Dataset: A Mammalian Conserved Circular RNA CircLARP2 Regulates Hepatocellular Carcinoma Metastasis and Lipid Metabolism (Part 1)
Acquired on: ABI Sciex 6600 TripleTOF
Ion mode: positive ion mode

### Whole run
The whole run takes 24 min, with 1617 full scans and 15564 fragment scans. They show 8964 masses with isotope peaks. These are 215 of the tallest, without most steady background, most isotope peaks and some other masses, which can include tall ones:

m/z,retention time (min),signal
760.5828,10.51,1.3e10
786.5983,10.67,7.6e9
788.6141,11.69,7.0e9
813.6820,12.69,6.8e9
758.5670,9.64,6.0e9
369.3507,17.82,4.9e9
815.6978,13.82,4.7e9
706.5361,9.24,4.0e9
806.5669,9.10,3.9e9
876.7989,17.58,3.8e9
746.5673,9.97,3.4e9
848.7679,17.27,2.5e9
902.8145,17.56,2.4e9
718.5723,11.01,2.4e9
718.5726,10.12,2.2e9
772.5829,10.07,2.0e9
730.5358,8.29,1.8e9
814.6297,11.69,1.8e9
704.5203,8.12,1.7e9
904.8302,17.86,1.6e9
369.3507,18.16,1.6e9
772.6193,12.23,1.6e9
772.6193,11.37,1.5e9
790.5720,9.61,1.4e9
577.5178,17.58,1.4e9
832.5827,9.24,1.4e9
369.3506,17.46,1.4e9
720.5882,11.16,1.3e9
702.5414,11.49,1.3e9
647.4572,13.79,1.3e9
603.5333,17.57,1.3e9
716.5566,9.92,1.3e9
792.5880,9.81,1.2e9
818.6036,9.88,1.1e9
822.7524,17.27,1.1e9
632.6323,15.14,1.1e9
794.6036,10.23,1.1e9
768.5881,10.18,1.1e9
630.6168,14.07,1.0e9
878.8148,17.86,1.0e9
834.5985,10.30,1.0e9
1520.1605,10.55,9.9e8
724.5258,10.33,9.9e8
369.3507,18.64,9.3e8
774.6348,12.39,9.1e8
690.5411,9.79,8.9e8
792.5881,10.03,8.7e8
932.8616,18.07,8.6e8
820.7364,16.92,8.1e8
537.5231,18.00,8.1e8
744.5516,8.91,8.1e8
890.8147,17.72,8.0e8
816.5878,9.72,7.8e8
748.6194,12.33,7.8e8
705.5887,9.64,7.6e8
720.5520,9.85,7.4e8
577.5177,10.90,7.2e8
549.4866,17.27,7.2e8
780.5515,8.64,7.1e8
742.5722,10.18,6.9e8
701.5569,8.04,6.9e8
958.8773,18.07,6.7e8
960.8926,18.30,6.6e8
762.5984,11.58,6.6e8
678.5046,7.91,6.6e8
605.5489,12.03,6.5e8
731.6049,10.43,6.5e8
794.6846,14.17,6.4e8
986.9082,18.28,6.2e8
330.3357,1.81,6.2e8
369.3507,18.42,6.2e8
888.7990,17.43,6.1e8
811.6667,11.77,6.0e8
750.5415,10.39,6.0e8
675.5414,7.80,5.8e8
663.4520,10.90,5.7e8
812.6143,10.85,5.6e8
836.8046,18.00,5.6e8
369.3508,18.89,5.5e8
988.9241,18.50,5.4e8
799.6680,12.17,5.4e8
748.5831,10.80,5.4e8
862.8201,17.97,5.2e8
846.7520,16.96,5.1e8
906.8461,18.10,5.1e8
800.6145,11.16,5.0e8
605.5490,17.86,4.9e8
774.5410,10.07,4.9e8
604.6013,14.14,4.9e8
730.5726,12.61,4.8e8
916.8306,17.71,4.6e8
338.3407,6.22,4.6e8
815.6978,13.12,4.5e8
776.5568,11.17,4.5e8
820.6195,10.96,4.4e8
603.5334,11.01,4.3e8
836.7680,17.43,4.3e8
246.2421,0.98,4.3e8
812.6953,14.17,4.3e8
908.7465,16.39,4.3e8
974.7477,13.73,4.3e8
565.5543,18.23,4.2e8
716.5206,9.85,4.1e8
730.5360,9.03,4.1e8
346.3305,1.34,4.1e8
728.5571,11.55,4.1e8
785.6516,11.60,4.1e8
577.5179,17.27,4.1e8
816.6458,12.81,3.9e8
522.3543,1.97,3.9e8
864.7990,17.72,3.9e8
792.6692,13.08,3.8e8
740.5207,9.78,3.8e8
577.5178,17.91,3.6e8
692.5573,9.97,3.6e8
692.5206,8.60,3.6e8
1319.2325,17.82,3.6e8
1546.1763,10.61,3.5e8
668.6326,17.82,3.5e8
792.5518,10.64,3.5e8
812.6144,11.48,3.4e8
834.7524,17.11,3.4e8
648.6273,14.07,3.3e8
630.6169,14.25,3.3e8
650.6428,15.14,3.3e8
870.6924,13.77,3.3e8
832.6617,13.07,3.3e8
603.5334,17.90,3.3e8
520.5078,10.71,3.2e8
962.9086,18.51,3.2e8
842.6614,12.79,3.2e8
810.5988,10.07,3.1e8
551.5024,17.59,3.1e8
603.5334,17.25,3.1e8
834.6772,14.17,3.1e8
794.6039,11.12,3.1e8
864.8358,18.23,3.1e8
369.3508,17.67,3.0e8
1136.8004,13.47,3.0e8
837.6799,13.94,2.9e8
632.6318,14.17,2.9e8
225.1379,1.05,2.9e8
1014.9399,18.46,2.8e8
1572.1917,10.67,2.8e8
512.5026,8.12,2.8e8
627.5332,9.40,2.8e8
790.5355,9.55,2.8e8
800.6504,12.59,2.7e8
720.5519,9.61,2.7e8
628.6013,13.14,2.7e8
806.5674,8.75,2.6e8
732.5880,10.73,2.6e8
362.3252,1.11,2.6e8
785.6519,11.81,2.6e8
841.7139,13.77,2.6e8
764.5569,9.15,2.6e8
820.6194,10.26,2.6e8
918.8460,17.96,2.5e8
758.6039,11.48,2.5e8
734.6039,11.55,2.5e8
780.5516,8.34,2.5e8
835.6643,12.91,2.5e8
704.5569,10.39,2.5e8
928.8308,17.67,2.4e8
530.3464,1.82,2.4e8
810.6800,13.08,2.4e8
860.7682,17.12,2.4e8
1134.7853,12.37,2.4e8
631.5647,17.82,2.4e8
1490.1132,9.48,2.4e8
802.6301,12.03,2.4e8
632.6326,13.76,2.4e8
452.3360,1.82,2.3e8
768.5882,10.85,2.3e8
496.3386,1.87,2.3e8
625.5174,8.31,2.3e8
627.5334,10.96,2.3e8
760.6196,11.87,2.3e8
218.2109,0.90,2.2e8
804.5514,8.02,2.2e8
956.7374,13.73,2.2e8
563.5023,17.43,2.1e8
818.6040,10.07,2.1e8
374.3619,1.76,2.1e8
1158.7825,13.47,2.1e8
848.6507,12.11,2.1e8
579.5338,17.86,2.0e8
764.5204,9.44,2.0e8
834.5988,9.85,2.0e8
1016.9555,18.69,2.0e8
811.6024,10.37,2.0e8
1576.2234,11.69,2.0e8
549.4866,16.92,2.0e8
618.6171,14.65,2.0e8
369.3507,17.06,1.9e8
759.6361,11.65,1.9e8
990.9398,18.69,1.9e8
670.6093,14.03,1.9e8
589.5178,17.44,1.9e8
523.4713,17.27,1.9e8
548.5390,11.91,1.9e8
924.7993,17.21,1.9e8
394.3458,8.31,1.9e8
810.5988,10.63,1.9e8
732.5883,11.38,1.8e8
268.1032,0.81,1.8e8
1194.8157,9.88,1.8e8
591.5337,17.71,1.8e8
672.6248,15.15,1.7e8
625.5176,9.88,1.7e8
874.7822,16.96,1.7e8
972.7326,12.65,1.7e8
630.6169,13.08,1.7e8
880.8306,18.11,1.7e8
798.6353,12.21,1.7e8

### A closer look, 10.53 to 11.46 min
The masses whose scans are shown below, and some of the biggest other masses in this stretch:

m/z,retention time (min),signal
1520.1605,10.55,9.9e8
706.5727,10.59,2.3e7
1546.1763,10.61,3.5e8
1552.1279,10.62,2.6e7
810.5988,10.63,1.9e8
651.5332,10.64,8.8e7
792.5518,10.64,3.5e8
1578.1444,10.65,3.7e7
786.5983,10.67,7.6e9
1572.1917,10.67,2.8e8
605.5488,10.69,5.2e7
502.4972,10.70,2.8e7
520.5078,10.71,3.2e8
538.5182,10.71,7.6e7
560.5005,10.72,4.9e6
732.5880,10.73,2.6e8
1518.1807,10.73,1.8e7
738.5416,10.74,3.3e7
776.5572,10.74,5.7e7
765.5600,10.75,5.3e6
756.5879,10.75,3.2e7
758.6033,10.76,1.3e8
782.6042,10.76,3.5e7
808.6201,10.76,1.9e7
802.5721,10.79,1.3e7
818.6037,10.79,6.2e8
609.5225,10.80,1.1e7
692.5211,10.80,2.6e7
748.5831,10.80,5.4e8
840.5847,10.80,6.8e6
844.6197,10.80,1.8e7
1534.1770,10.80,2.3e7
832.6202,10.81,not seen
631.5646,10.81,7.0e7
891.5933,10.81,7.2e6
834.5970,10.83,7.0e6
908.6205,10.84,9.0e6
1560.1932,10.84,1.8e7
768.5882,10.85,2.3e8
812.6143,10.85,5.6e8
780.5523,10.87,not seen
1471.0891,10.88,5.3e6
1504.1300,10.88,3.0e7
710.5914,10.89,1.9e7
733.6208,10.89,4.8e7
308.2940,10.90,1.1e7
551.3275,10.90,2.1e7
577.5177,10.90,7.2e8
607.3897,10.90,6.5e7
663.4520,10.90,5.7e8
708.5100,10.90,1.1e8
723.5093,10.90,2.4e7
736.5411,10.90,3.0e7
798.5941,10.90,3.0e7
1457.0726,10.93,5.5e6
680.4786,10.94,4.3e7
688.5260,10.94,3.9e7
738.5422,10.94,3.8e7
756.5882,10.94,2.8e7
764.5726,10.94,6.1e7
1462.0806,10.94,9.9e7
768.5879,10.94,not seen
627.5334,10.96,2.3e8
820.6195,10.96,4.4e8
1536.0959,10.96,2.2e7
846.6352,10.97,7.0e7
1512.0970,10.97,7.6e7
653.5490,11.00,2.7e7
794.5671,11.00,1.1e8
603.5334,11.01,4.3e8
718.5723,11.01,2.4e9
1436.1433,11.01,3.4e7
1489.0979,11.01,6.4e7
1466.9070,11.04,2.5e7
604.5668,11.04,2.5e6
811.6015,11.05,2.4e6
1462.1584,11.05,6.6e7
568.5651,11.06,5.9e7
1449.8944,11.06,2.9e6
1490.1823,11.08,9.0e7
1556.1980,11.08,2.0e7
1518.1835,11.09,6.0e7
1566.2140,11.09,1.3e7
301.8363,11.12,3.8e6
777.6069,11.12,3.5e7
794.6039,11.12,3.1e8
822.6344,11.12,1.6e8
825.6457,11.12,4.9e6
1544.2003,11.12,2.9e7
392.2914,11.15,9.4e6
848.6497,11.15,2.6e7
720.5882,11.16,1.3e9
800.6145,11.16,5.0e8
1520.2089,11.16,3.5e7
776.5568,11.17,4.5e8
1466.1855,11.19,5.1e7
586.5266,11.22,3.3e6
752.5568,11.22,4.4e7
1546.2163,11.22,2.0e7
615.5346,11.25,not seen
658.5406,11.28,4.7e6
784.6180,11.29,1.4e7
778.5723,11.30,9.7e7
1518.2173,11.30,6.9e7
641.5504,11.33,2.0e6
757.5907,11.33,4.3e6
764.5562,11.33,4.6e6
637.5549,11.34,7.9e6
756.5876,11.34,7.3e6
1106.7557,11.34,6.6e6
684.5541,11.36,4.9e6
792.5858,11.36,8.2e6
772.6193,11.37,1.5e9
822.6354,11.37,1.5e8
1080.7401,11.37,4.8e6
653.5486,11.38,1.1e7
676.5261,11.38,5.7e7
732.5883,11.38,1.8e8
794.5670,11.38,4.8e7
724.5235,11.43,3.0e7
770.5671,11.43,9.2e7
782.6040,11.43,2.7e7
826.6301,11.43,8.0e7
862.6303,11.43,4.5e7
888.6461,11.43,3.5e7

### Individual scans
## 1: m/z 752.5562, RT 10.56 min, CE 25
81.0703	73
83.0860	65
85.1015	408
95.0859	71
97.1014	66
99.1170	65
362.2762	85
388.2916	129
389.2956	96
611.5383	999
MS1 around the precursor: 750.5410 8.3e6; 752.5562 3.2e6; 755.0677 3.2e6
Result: The ion is C43H79NO7P+. Likely class: Glycerophospholipids.
Fragment ions:
- 81.0703 = C6H9+
- 83.0860 = C6H11+
- 85.1015 = C6H13+
- 95.0859 = C7H11+
- 97.1014 = C7H13+
- 99.1170 = C7H15+
- 611.5383 = C41H71O3+

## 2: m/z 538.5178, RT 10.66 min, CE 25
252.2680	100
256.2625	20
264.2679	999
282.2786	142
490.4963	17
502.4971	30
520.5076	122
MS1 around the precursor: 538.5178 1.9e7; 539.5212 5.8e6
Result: Cer 18:1;O2/16:0, C34H67NO3, [M+H]+; ceramide by its class-specific fragments.
Fragment ions:
- 252.2680 = C17H34N+
- 264.2679 = C18H34N+
- 282.2786 = C18H36NO+
- 520.5076 = C34H66NO2+ (H2O lost)

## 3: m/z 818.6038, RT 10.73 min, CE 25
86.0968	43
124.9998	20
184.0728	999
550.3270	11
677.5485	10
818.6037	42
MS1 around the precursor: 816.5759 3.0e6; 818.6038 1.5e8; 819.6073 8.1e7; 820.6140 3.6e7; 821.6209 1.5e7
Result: Lipid: PC O-40:7 (C48H84NO7P, [M+H]+). Sum composition; the individual chains are not resolved.
Fragment ions:
- 86.0968 = C5H12N+
- 184.0728 = C5H15NO4P+
- 818.6037 = C48H85NO7P+ (precursor)

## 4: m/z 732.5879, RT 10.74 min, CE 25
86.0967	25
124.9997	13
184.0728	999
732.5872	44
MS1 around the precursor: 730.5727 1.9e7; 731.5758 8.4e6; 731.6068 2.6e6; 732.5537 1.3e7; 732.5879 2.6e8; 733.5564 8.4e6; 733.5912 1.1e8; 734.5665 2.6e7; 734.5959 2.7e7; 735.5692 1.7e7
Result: Likely formula C41H82NO7P ([M+H]+, ion C41H83NO7P+). Likely class: Glycerophospholipids.
Fragment ions:
- 184.0728 = C5H15NO4P+
- 732.5872 = C41H83NO7P+ (precursor)

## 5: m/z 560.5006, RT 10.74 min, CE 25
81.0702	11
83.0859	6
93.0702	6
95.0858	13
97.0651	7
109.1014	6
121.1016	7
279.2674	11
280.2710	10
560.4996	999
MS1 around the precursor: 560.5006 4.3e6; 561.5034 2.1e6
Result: Comes out with scan 2, and together they fit one molecule, C34H67NO3, as [M+H]+ there and [M+Na]+ here. A weak lead: Cer 34:1;O2, C34H67NO3, [M+Na]+. Another ion of the same compound would help confirm this.
Fragment ions:
- 81.0702 = C6H9+
- 83.0859 = C6H11+
- 93.0702 = C7H9+
- 95.0858 = C7H11+
- 97.0651 = C6H9O+
- 109.1014 = C8H13+
- 121.1016 = C9H13+
- 560.4996 = C34H67NNaO3+ (precursor)

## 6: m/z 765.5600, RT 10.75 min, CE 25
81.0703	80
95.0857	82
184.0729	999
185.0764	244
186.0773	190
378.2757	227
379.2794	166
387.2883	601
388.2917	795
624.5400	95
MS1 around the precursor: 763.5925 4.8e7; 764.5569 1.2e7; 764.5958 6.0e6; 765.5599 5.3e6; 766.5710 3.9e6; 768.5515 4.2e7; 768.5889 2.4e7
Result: Best ion formula, uncertain: C44H79NO7P+. The selected precursor is its M+1 isotope peak.

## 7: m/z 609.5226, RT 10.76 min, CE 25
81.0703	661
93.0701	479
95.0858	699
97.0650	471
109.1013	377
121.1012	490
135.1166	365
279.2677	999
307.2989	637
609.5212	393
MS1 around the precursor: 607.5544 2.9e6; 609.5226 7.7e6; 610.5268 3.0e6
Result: Best ion formula, uncertain: C41H69O3+.
Fragment ions:
- 81.0703 = C6H9+
- 93.0701 = C7H9+
- 95.0858 = C7H11+
- 97.0650 = C6H9O+
- 109.1013 = C8H13+
- 121.1012 = C9H13+
- 135.1166 = C10H15+
- 279.2677 = C19H35O+
- 307.2989 = C21H39O+
- 609.5212 = C41H69O3+ (precursor)

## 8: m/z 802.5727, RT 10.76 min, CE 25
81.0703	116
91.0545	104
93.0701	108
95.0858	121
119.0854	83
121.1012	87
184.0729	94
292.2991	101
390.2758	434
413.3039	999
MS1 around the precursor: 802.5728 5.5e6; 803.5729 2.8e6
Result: The ion is C47H81NO7P+. Likely class: Glycerophospholipids.
Fragment ions:
- 81.0703 = C6H9+
- 91.0545 = C7H7+
- 93.0701 = C7H9+
- 95.0858 = C7H11+
- 119.0854 = C9H11+
- 121.1012 = C9H13+
- 184.0729 = C5H15NO4P+
- 390.2758 = C24H38O4+•
- 413.3039 = C20H46O6P+

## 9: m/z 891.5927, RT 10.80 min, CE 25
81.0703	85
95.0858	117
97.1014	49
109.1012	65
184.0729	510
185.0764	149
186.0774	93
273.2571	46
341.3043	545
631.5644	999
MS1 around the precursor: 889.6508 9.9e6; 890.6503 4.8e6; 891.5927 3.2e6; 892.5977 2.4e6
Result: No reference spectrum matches. No confident formula. Fragments with one fitting formula: 109.1012 C8H13+, 95.0858 C7H11+, 81.0703 C6H9+.

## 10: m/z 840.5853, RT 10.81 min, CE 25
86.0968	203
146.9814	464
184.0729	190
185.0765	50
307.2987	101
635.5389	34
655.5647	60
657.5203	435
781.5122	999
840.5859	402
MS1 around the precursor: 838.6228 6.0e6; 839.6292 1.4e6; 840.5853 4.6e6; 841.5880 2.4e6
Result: Comes out with scan 3, and the two masses fit one molecule, C48H84NO7P, as [M+H]+ there and [M+Na]+ here. So this ion is probably C48H84NNaO7P+.
Fragment ions:
- 86.0968 = C5H12N+
- 146.9814 = C2H5NaO4P+
- 840.5859 = C48H84NNaO7P+ (precursor)

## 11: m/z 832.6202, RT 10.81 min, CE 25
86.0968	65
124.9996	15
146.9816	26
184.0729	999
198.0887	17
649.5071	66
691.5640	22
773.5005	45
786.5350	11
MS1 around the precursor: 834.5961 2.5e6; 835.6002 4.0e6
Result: Best ion formula, uncertain: C49H87NO7P+.
Fragment ions:
- 86.0968 = C5H12N+
- 184.0729 = C5H15NO4P+

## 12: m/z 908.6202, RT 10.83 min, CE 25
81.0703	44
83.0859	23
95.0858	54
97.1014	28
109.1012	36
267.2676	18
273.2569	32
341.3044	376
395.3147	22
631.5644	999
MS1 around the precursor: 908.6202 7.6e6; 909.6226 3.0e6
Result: Fragments are those of a phosphatidylinositol. Mass fits PI 38:2, C47H87O13P, as [M+NH4]+. Only the total of carbons and double bonds is known.
Fragment ions:
- 81.0703 = C6H9+
- 95.0858 = C7H11+
- 341.3044 = C21H41O3+

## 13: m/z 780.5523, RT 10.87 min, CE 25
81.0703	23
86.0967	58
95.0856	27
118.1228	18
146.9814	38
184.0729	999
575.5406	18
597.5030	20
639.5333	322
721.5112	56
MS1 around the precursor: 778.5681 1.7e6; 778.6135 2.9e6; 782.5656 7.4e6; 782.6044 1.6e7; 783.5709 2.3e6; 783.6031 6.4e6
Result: Best ion formula, uncertain: C42H80NNaO8P+. Another ion of the same compound would help confirm this.
Fragment ions:
- 86.0967 = C5H12N+

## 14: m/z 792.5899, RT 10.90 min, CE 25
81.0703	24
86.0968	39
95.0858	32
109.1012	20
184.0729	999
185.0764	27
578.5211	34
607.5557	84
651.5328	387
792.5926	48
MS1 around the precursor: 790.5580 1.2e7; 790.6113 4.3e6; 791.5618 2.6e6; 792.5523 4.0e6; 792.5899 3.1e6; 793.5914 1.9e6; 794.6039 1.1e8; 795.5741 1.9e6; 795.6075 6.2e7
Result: A weak lead: PC O-38:6, C46H82NO7P, [M+H]+. The spectrum may be mixed.
Fragment ions:
- 184.0729 = C5H15NO4P+
- 651.5328 = C36H76O7P+
- 792.5926 = C46H83NO7P+ (precursor)

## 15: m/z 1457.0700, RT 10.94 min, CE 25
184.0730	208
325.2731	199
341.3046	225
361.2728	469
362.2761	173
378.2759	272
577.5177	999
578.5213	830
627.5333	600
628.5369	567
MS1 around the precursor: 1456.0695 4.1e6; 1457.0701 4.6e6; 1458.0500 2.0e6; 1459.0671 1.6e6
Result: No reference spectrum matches. No confident formula.

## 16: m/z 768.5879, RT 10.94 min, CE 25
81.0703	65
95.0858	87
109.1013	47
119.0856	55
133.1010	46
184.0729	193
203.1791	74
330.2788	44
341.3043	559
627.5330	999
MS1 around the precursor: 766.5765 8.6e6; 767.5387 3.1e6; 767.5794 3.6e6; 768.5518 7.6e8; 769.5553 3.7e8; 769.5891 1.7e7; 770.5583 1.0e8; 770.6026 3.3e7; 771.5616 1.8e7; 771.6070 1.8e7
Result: Best ion formula, uncertain: C44H83NO7P+. This scan alone may not settle the call.

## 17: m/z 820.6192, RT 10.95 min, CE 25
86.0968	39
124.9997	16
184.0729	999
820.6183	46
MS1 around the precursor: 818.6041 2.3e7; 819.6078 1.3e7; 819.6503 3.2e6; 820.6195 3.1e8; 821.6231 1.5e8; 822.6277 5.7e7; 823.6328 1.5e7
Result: Best ion formula, uncertain: C46H88NNaO7P+. Another ion of the same compound would help confirm this.

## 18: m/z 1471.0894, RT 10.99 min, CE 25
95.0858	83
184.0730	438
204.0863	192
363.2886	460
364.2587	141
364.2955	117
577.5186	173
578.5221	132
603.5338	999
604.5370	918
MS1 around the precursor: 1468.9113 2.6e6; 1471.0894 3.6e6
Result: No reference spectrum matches. No confident formula. Fragments with one fitting formula: 95.0858 C7H11+.

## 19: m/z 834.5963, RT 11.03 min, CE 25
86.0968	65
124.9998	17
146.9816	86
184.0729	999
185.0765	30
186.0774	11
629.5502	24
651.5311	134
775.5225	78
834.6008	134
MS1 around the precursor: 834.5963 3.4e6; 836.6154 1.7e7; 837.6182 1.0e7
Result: Likely the lipid PC 40:6 (C48H84NO8P, [M+H]+). This scan alone may not settle the call.
Fragment ions:
- 86.0968 = C5H12N+
- 184.0729 = C5H15NO4P+
- 651.5311 = C36H76O7P+
- 834.6008 = C48H85NO8P+ (precursor)

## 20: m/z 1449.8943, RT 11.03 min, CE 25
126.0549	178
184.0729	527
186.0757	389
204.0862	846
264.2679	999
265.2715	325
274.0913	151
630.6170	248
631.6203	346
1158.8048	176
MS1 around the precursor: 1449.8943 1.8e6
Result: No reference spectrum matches. No confident formula. Fragments with one fitting formula: 126.0549 C6H8NO2+.

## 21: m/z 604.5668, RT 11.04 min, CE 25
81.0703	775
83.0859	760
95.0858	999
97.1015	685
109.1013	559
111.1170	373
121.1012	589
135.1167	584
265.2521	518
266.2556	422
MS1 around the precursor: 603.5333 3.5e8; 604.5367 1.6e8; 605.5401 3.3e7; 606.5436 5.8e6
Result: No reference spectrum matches. Ranked ion formulas (unconfirmed): C39H74NO3+ 0.40. Fragments with one fitting formula: 135.1167 C10H15+, 121.1012 C9H13+, 111.1170 C8H15+, 109.1013 C8H13+, 97.1015 C7H13+, 95.0858 C7H11+, 83.0859 C6H11+, 81.0703 C6H9+. The spectrum may be mixed.

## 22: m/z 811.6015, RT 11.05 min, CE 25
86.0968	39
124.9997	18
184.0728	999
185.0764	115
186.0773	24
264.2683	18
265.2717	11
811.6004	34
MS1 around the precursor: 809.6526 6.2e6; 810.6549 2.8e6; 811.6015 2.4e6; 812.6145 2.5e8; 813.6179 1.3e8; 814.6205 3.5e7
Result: [M+H]+ of PC 38:4, C46H84NO8P. The selected precursor is its M+1 isotope peak.

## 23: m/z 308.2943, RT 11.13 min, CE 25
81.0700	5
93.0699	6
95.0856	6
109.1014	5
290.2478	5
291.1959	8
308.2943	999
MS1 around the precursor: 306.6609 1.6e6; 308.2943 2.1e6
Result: Best ion formula, uncertain: C20H38NO+.
Fragment ions:
- 81.0700 = C6H9+
- 93.0699 = C7H9+
- 95.0856 = C7H11+
- 109.1014 = C8H13+
- 308.2943 = C20H38NO+ (precursor)

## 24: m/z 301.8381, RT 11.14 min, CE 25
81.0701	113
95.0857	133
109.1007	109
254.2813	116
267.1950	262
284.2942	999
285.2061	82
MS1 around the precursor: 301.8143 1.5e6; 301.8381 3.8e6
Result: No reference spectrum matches. No confident formula. Fragments with one fitting formula: 95.0857 C7H11+, 81.0701 C6H9+.

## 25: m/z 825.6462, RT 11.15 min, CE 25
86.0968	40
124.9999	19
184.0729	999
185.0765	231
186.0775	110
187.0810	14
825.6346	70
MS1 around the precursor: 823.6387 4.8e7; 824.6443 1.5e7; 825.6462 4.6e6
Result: Best ion formula, uncertain: C47H90N2O7P+. Another ion of the same compound would help confirm this.
Fragment ions:
- 184.0729 = C5H15NO4P+

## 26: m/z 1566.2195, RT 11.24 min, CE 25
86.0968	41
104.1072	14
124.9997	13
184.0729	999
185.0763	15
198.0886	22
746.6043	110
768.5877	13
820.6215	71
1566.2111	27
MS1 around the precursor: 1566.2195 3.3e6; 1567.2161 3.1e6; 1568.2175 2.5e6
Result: A weak lead: PC O-36:2, C44H86NO7P, [2M+Na]+. Another ion of the same compound would help confirm this.
Fragment ions:
- 86.0968 = C5H12N+
- 1566.2111 = C88H172N2NaO14P2+ (precursor)

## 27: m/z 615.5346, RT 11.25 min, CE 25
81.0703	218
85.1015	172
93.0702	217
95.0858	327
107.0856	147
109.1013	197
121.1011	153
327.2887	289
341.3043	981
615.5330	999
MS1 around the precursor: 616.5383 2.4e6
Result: Best ion formula, uncertain: C40H71O4+. Likely class: Glycerolipids.
Fragment ions:
- 81.0703 = C6H9+
- 85.1015 = C6H13+
- 93.0702 = C7H9+
- 95.0858 = C7H11+
- 107.0856 = C8H11+
- 109.1013 = C8H13+
- 121.1011 = C9H13+
- 327.2887 = C20H39O3+
- 341.3043 = C21H41O3+
- 615.5330 = C40H71O4+ (precursor)

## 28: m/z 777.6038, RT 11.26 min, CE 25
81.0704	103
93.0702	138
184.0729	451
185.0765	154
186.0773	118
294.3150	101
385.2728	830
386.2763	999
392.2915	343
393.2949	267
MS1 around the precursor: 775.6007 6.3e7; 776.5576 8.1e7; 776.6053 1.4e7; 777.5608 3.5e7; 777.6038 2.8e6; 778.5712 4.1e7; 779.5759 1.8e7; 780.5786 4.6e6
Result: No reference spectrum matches. No confident formula. Fragments with one fitting formula: 93.0702 C7H9+, 81.0704 C6H9+. The spectrum may be mixed.

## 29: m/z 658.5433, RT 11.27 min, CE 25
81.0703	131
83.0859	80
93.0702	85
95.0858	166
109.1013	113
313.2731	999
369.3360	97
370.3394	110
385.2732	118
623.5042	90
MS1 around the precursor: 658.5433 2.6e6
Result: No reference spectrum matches. No confident formula. Fragments with one fitting formula: 109.1013 C8H13+, 95.0858 C7H11+, 93.0702 C7H9+, 83.0859 C6H11+, 81.0703 C6H9+.

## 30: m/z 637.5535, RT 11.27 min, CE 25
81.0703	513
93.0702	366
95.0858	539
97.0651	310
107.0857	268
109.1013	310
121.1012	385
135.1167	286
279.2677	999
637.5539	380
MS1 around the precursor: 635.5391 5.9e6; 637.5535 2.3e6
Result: Best ion formula, uncertain: C43H73O3+.
Fragment ions:
- 81.0703 = C6H9+
- 93.0702 = C7H9+
- 95.0858 = C7H11+
- 97.0651 = C6H9O+
- 107.0857 = C8H11+
- 109.1013 = C8H13+
- 121.1012 = C9H13+
- 135.1167 = C10H15+
- 279.2677 = C19H35O+
- 637.5539 = C43H73O3+ (precursor)

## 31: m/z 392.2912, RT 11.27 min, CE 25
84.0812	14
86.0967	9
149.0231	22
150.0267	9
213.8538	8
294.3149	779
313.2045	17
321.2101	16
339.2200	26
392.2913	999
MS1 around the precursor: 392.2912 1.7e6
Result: Best ion formula, uncertain: C20H43NO4P+. May be an in-source fragment.
Fragment ions:
- 294.3149 = C20H40N+ (H3PO4 lost)
- 392.2913 = C20H43NO4P+ (precursor)

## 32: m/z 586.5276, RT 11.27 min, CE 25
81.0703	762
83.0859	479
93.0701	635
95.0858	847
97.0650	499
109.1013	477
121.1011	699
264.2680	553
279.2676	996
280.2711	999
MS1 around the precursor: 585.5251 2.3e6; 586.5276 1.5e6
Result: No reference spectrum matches. No confident formula. Fragments with one fitting formula: 121.1011 C9H13+, 109.1013 C8H13+, 97.0650 C6H9O+, 95.0858 C7H11+, 93.0701 C7H9+, 83.0859 C6H11+, 81.0703 C6H9+.

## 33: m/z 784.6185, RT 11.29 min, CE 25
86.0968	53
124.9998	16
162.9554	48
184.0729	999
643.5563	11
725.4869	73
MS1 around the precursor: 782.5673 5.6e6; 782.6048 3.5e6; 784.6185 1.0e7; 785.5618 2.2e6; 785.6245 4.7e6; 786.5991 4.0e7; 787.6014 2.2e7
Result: The ion is C45H87NO7P+. Likely class: Glycerophospholipids. This scan alone may not settle the call.
Fragment ions:
- 86.0968 = C5H12N+
- 184.0729 = C5H15NO4P+

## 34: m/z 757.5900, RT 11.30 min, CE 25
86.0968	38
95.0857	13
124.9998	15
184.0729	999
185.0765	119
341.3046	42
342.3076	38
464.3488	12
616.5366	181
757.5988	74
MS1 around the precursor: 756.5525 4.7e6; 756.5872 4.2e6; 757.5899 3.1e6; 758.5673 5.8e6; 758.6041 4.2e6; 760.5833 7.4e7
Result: Best ion formula, uncertain: C43H83NO7P+.

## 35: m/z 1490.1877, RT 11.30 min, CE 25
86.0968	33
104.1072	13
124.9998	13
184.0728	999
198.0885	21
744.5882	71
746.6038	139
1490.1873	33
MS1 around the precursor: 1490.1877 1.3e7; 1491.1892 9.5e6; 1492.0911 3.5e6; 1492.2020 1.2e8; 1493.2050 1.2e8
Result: Likely the lipid PC O-33:0 (C41H84NO7P, [2M+Na]+). Another ion of the same compound would help confirm this.

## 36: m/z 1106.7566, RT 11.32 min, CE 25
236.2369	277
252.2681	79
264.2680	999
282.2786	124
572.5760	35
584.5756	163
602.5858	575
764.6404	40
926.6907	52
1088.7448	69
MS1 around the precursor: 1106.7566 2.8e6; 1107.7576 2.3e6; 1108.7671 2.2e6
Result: Likely formula C58H107NO18 ([M+H]+, ion C58H108NO18+). Likely class: Sphingolipids.
Fragment ions:
- 236.2369 = C16H30N+
- 252.2681 = C17H34N+
- 264.2680 = C18H34N+
- 282.2786 = C18H36NO+
- 764.6404 = C46H86NO7+
- 1088.7448 = C58H106NO17+ (H2O lost)
Structure candidates for C58H107NO18 [M+H]+, most likely first:
- CCCCCCCCC=CCCCCCCCCCCCC(=O)NC(COC1OC(CO)C(OC2OC(CO)C(OC3OC(CO)C(O)C(O)C3O)C(O)C2O)C(O)C1O)C(O)C=CCCCCCCCCCCCCC, p=0.18
- iGb3Cer d18:1/22:1, CCCCCCCCC=CCCCCCCCCCCCC(=O)NC(COC1OC(CO)C(OC2OC(CO)C(O)C(OC3OC(CO)C(O)C(O)C3O)C2O)C(O)C1O)C(O)C=CCCCCCCCCCCCCC, p=0.07
- CCCCCCCCC=CCCCCCCCCCCCCCC(=O)NC(COC1OC(CO)C(OC2OC(CO)C(OC3OC(CO)C(O)C(O)C3O)C(O)C2O)C(O)C1O)C(O)C=CCCCCCCCCCCC (in silico), p=0.03
- something else, p=0.72

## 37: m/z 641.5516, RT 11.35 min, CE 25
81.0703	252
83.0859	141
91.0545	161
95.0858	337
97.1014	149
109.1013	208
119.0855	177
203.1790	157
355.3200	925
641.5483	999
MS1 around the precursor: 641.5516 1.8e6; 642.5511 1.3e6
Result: Best ion formula, uncertain: C42H73O4+.
Fragment ions:
- 81.0703 = C6H9+
- 83.0859 = C6H11+
- 91.0545 = C7H7+
- 95.0858 = C7H11+
- 97.1014 = C7H13+
- 109.1013 = C8H13+
- 119.0855 = C9H11+
- 203.1790 = C15H23+
- 355.3200 = C22H43O3+
- 641.5483 = C42H73O4+ (precursor)

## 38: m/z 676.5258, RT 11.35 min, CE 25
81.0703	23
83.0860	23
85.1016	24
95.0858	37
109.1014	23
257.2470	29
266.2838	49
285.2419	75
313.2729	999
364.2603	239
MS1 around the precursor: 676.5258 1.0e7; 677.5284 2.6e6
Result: The ion is C37H75NO7P+.

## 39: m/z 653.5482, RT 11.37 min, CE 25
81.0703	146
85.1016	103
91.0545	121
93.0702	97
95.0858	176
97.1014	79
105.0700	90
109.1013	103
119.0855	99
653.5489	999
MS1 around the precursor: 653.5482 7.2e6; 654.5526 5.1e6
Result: Best ion formula, uncertain: C43H73O4+.
Fragment ions:
- 81.0703 = C6H9+
- 85.1016 = C6H13+
- 91.0545 = C7H7+
- 93.0702 = C7H9+
- 95.0858 = C7H11+
- 97.1014 = C7H13+
- 105.0700 = C8H9+
- 109.1013 = C8H13+
- 119.0855 = C9H11+
- 653.5489 = C43H73O4+ (precursor)

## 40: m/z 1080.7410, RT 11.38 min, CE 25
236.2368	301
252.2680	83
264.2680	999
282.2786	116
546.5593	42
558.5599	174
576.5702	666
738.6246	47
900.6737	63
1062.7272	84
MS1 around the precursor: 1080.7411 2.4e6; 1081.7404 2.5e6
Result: Likely formula C56H105NO18 ([M+H]+, ion C56H106NO18+). Likely class: Sphingolipids.
Fragment ions:
- 236.2368 = C16H30N+
- 252.2680 = C17H34N+
- 264.2680 = C18H34N+
- 282.2786 = C18H36NO+
- 738.6246 = C44H84NO7+
Structure candidates for C56H105NO18 [M+H]+, most likely first:
- iGb3Cer d18:1/20:0, CCCCCCCCCCCCCC=CC(O)C(COC1OC(CO)C(OC2OC(CO)C(O)C(OC3OC(CO)C(O)C(O)C3O)C2O)C(O)C1O)NC(=O)CCCCCCCCCCCCCCCCCCC, p=0.07
- CCCCCCCCCCCCCC=CC(O)C(COC1OC(CO)C(OC2OC(CO)C(OC3OC(CO)C(O)C(O)C3O)C(O)C2O)C(O)C1O)NC(=O)CCCCCCCCCCCCCCCCCCC, p=0.06
- CCCCCCCCCCCC=CC(O)C(COC1OC(CO)C(OC2OC(CO)C(OC3OC(CO)C(O)C(O)C3O)C(O)C2O)C(O)C1O)NC(=O)CCCCCCCCCCCCCCCCCCCCC, p=0.05
- something else, p=0.82

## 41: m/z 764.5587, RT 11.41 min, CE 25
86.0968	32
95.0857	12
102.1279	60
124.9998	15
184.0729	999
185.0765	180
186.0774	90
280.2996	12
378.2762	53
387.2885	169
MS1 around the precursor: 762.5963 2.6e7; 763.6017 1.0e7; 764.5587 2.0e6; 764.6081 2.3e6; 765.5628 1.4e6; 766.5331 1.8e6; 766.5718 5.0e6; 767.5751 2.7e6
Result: Best ion formula, uncertain: C44H79NO7P+. The spectrum may be mixed.
Fragment ions:
- 102.1279 = C6H16N+
- 184.0729 = C5H15NO4P+
- 378.2762 = C19H41NO4P+
- 387.2885 = C25H39O3+

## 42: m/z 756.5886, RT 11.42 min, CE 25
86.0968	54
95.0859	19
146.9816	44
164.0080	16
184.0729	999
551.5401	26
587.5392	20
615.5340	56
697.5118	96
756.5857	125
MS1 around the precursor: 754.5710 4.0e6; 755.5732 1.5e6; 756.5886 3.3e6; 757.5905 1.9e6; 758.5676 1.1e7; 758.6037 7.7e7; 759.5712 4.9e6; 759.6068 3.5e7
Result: Best ion formula, uncertain: C43H83NO7P+.
Fragment ions:
- 86.0968 = C5H12N+
- 184.0729 = C5H15NO4P+
- 615.5340 = C40H71O4+
- 756.5857 = C43H83NO7P+ (precursor)

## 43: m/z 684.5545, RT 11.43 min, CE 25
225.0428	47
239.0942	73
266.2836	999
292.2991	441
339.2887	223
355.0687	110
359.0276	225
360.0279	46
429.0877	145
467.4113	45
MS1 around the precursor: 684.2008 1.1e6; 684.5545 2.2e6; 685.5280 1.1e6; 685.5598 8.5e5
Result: Best ion formula, uncertain: C43H74NO5+.
Fragment ions:
- 266.2836 = C18H36N+
- 292.2991 = C20H38N+
- 339.2887 = C21H39O3+
- 467.4113 = C29H55O4+

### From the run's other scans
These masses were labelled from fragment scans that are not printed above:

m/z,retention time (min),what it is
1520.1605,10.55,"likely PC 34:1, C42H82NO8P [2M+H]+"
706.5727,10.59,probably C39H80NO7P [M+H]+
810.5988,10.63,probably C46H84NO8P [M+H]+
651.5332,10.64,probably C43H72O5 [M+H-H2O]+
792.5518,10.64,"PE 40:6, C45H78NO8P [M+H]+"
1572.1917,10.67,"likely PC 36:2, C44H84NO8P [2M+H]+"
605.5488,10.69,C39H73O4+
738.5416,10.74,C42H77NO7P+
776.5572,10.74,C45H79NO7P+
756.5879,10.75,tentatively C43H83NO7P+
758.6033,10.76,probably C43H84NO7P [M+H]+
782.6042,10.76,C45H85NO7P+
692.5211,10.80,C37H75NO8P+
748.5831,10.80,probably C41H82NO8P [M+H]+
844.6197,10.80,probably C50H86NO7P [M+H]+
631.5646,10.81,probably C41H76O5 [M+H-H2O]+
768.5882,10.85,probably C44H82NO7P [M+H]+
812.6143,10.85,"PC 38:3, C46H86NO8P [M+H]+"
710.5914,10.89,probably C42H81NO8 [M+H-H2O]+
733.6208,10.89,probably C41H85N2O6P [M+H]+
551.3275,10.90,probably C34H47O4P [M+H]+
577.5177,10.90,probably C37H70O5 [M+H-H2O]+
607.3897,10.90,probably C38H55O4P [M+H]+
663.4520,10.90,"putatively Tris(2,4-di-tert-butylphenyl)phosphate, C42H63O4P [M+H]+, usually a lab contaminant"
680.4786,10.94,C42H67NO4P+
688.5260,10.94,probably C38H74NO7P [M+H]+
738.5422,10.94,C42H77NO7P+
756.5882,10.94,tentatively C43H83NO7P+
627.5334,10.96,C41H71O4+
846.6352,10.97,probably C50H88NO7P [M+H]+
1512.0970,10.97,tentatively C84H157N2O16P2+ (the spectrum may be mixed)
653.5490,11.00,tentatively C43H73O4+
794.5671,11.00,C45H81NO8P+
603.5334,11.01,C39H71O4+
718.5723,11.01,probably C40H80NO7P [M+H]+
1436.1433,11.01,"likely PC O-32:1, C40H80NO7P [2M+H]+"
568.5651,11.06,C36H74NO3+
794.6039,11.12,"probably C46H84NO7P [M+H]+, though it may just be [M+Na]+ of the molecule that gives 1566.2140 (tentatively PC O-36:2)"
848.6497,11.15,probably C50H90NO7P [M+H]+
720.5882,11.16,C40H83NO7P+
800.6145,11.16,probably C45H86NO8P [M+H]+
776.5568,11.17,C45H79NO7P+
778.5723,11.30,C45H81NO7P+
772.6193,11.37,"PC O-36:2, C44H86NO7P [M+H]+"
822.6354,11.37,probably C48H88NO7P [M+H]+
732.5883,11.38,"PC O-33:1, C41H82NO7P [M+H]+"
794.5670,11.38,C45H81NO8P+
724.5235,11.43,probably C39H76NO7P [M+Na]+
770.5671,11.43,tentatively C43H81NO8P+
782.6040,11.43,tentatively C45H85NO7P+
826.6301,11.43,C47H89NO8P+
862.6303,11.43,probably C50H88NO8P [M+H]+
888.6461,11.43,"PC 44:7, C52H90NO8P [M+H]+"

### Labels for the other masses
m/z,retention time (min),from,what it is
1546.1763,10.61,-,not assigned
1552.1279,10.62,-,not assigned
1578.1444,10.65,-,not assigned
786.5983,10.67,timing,probably [M+H]+ of the molecule that gives 1572.1917 (likely PC 36:2)
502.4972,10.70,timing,probably [M+H-2H2O]+ of the molecule that gives 538.5182 (Cer 18:1;O2/16:0)
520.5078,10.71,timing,probably [M+H-H2O]+ of the molecule that gives 538.5182 (Cer 18:1;O2/16:0)
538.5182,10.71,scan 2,"Cer 18:1;O2/16:0, C34H67NO3 [M+H]+"
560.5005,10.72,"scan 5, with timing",probably [M+Na]+ of the molecule that gives 538.5182 (Cer 18:1;O2/16:0)
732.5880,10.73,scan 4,probably C41H82NO7P [M+H]+
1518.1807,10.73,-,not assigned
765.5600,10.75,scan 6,perhaps an isotope peak of C44H79NO7P+
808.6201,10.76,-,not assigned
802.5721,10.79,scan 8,C47H81NO7P+
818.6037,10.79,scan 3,"PC O-40:7, C48H84NO7P [M+H]+"
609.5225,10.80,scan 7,tentatively C41H69O3+
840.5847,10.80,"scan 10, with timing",probably [M+Na]+ of the molecule that gives 818.6037 (PC O-40:7)
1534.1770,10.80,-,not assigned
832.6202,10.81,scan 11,"tentatively C49H87NO7P+ (not in the survey scan, so doubtful)"
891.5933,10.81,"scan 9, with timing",probably [M+H]+ of the molecule that gives 908.6205 (PI 38:2)
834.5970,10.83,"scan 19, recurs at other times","likely PC 40:6, C48H84NO8P [M+H]+ (perhaps background, or a peak's tail)"
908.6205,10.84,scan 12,"PI 38:2, C47H87O13P [M+NH4]+"
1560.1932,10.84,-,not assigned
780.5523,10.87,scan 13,"tentatively C42H80NNaO8P+ (not in the survey scan, so doubtful)"
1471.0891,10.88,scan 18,not assigned
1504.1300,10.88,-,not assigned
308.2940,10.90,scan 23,tentatively C20H38NO+
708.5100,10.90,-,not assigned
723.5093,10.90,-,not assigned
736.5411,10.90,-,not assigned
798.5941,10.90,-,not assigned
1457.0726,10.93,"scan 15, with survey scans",probably an isotope peak of 1456.0696
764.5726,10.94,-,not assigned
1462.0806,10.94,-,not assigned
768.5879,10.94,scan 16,"tentatively C44H83NO7P+ (not in the survey scan, so doubtful)"
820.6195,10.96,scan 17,tentatively C46H88NNaO7P+
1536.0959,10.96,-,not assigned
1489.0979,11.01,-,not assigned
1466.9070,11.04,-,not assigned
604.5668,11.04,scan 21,not assigned
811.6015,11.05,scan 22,perhaps an isotope peak of C46H85NO8P+
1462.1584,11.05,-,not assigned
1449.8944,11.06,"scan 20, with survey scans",probably an isotope peak of 1448.8942
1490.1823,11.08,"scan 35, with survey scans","probably an isotope peak of 1488.1724, and not the ion that its scan alone suggests"
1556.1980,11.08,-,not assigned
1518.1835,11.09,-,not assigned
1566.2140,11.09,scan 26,"tentatively PC O-36:2, C44H86NO7P [2M+Na]+"
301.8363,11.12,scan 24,not assigned
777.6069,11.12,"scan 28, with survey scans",probably an isotope peak of 774.5986
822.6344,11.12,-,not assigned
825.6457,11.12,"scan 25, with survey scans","probably an isotope peak of 822.6344, and not the ion that its scan alone suggests"
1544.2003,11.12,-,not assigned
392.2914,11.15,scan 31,tentatively C20H43NO4P+
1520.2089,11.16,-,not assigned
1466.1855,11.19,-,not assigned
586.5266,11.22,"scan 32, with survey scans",probably an isotope peak of 585.5232
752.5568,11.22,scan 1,C43H79NO7P+
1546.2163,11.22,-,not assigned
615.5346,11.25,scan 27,"tentatively C40H71O4+ (not in the survey scan, so doubtful)"
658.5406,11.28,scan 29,not assigned
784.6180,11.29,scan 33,probably C45H87NO7P+
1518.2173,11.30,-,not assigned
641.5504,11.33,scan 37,tentatively C42H73O4+
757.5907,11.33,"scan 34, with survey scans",probably an isotope peak of 756.5876
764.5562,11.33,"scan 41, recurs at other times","tentatively C44H79NO7P+ (the spectrum may be mixed) (perhaps background, or a peak's tail)"
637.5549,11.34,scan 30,tentatively C43H73O3+
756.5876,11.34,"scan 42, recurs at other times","tentatively C43H83NO7P+ (perhaps background, or a peak's tail)"
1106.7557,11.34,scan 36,probably C58H107NO18 [M+H]+
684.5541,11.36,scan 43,tentatively C43H74NO5+
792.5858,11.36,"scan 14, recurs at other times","tentatively PC O-38:6, C46H82NO7P [M+H]+ (the spectrum may be mixed) (perhaps background, or a peak's tail)"
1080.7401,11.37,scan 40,probably C56H105NO18 [M+H]+
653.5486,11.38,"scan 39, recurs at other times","tentatively C43H73O4+ (perhaps background, or a peak's tail)"
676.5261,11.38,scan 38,probably C37H75NO7P+

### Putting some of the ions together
- At 10.67 min, 2 masses probably come from one molecule, likely PC 36:2 (C44H84NO8P): 1572.1917 [2M+H]+ and 786.5983 [M+H]+.
- At 10.71 min, 4 masses probably come from one molecule, Cer 18:1;O2/16:0 (C34H67NO3): 538.5182 [M+H]+, 560.5005 [M+Na]+, 520.5078 [M+H-H2O]+ and 502.4972 [M+H-2H2O]+.
- At 10.79 min, 2 masses probably come from one molecule, PC O-40:7 (C48H84NO7P): 818.6037 [M+H]+ and 840.5847 [M+Na]+.
- At 10.84 min, 2 masses probably come from one molecule, PI 38:2 (C47H87O13P): 908.6205 [M+NH4]+ and 891.5933 [M+H]+.